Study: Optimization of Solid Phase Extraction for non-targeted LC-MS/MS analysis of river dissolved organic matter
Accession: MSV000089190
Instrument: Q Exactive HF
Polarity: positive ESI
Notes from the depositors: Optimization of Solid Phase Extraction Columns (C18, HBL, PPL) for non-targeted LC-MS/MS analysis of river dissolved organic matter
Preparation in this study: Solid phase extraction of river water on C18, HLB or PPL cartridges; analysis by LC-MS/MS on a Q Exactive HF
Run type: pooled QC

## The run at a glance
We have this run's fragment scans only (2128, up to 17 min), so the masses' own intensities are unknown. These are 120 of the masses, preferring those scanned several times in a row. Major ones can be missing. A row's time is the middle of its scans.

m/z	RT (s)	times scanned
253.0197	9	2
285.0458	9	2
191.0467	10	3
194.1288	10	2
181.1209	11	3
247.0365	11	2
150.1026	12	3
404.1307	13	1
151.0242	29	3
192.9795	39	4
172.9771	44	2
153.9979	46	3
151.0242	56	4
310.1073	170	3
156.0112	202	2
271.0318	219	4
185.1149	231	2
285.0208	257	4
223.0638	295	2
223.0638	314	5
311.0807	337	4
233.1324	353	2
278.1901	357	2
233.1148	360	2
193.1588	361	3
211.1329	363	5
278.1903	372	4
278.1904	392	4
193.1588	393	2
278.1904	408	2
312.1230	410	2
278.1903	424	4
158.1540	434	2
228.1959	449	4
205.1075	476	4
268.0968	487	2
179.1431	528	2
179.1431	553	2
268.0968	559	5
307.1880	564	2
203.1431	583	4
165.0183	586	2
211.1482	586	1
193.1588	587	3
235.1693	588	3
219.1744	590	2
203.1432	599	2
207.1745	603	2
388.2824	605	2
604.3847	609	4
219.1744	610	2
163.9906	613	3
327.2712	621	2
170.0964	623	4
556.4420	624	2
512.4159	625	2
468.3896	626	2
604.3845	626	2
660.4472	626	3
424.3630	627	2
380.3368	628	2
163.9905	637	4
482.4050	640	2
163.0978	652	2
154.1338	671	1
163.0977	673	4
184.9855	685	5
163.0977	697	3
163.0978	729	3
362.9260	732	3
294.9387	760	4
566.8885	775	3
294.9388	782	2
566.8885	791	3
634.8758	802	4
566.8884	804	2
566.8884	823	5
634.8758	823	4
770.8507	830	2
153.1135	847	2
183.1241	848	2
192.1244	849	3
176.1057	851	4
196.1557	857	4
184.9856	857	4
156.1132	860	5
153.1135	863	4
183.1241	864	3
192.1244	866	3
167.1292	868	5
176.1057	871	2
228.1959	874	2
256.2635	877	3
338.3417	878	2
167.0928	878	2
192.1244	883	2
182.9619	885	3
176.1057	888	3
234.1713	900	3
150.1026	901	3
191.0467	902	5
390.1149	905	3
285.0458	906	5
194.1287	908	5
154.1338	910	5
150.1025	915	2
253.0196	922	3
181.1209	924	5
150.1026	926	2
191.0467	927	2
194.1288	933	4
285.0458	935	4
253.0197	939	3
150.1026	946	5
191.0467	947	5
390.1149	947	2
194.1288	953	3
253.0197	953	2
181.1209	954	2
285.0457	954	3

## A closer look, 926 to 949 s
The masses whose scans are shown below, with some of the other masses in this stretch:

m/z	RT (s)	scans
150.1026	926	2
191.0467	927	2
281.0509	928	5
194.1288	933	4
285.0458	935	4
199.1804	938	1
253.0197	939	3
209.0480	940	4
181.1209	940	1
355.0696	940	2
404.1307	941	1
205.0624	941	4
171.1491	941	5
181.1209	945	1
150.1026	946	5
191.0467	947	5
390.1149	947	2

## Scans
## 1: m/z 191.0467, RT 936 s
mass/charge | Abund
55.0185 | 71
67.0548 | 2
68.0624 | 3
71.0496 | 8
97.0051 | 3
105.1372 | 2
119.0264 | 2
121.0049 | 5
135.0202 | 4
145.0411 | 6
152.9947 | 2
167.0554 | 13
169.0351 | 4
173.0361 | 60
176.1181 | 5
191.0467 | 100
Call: Ion formula probably C7H12O4P+.
Peak assignments:
m/z 191.0467 precursor
m/z 173.0361 C7H10O3P+
m/z 135.0202 C4H8O3P+
m/z 121.0049 C3H6O3P+
m/z 71.0496 C4H7O+
m/z 55.0185 C3H3O+

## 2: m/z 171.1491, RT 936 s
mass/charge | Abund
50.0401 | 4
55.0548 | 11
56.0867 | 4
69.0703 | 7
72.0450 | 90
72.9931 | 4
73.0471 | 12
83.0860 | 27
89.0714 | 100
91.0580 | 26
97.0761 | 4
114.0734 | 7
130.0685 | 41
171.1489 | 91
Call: [M+H]+ of C9H18N2O; a weak lead is 3-Cyclohexyl-1,1-dimethylurea, CN(C)C(=O)NC1CCCCC1 or something close to it.
Peak assignments:
m/z 171.1489 precursor
m/z 97.0761 C5H9N2+
m/z 89.0714 C3H9N2O+
m/z 83.0860 C6H11+
m/z 72.0450 C3H6NO+
m/z 69.0703 C5H9+
m/z 55.0548 C4H7+
Ranked candidates for C9H18N2O [M+H]+:
3-Cyclohexyl-1,1-dimethylurea, CN(C)C(=O)NC1CCCCC1 (32%)
not listed (68%)

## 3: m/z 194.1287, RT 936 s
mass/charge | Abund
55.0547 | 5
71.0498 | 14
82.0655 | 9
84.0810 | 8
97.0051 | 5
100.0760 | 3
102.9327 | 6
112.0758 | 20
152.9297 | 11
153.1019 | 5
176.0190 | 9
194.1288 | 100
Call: Ion formula C10H16N3O+; adduct and structure open. A better scan would help confirm this.
Peak assignments:
m/z 194.1288 precursor
m/z 153.1019 C8H13N2O+
m/z 112.0758 C6H10NO+
m/z 100.0760 C5H10NO+
m/z 84.0810 C5H10N+
m/z 82.0655 C5H8N+
m/z 71.0498 C4H7O+
m/z 55.0547 C4H7+

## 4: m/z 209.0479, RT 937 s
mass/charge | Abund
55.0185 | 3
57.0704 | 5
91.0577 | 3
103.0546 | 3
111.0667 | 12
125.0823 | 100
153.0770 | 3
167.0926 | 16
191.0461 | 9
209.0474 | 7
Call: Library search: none. Formula: undetermined.

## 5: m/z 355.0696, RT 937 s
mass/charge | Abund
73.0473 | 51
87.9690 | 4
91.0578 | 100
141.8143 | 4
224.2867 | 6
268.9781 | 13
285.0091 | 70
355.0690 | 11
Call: Reads as siloxane background ion.

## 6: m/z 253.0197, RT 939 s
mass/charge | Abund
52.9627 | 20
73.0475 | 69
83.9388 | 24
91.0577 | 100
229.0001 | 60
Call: Probably not a sample metabolite as such: iron adduct ion, FeC7H17O4S+. A better scan would help confirm this.

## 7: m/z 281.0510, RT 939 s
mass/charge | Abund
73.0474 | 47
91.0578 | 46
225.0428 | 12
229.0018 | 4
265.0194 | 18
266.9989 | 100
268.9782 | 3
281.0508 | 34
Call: Reads as siloxane background ion.

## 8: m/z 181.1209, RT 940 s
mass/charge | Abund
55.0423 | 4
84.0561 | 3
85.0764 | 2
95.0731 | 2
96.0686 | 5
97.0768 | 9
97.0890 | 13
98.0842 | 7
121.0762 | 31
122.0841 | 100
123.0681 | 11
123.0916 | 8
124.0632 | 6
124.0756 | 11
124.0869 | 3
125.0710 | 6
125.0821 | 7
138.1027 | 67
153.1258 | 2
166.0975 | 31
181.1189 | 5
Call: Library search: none. Formula: undetermined.

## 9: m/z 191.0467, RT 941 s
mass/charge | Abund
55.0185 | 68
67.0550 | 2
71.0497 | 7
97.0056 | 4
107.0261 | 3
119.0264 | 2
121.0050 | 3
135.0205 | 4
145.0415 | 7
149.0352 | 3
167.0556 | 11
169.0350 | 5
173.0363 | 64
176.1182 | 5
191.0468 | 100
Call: Ion formula probably C7H12O4P+.
Peak assignments:
m/z 191.0468 precursor
m/z 173.0363 C7H10O3P+
m/z 135.0205 C4H8O3P+
m/z 121.0050 C3H6O3P+
m/z 97.0056 CH6O3P+
m/z 71.0497 C4H7O+
m/z 55.0185 C3H3O+

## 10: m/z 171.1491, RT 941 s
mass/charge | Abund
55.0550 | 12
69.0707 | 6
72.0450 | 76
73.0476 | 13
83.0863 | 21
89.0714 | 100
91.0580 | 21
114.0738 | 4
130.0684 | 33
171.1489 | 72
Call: C9H19N2O+; most likely C9H18N2O as [M+H]+. No structure assigned.
Peak assignments:
m/z 171.1489 precursor
m/z 89.0714 C3H9N2O+
m/z 83.0863 C6H11+
m/z 72.0450 C3H6NO+
m/z 69.0707 C5H9+
m/z 55.0550 C4H7+
Ranked candidates for C9H18N2O [M+H]+:
3-Cyclohexyl-1,1-dimethylurea, CN(C)C(=O)NC1CCCCC1 (14%)
not listed (86%)

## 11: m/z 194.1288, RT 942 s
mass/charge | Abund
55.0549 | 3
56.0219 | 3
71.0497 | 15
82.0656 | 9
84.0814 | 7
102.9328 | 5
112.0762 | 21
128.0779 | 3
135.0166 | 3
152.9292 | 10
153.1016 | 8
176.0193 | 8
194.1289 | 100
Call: Ion formula probably C10H16N3O+. The call may need more than this one scan.
Peak assignments:
m/z 194.1289 precursor
m/z 112.0762 C6H10NO+
m/z 84.0814 C5H10N+
m/z 82.0656 C5H8N+
m/z 71.0497 C4H7O+
m/z 55.0549 C4H7+

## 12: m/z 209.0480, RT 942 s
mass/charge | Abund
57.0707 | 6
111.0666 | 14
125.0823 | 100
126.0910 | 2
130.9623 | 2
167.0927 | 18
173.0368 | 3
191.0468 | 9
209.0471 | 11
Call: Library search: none. Formula: undetermined.

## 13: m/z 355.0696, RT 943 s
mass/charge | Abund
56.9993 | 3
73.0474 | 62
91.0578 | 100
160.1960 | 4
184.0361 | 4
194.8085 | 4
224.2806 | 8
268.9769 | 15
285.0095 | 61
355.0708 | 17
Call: Reads as siloxane background ion.

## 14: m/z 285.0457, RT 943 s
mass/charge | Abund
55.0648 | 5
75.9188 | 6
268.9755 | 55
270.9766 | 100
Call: Reads as inorganic or metal-containing ion. A better scan would help confirm this.

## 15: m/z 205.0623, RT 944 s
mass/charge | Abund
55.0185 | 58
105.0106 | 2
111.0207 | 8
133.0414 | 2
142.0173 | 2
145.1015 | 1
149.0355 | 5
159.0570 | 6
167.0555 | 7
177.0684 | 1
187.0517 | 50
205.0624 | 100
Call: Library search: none. Formula: undetermined. Precursor loses H2O to 187.0517, CH2O2 to 159.0570.

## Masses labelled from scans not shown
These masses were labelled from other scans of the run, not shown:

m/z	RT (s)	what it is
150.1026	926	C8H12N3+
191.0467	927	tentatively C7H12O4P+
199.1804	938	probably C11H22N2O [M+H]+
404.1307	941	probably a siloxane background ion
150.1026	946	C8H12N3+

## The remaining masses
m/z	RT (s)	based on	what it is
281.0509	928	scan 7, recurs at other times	probably a siloxane background ion (perhaps background, or a peak's tail)
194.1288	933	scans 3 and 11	probably C10H16N3O+
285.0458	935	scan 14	probably an inorganic or metal-containing ion
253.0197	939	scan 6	probably an iron adduct ion
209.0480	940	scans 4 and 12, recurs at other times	unlabelled (perhaps background, or a peak's tail)
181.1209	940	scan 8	unlabelled
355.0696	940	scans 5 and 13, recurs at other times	probably a siloxane background ion (perhaps background, or a peak's tail)
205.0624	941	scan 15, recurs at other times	unlabelled (perhaps background, or a peak's tail)
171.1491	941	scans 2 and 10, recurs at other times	tentatively 3-Cyclohexyl-1,1-dimethylurea or an isomer, C9H18N2O [M+H]+ (perhaps background, or a peak's tail)
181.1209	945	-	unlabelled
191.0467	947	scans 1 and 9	tentatively C7H12O4P+
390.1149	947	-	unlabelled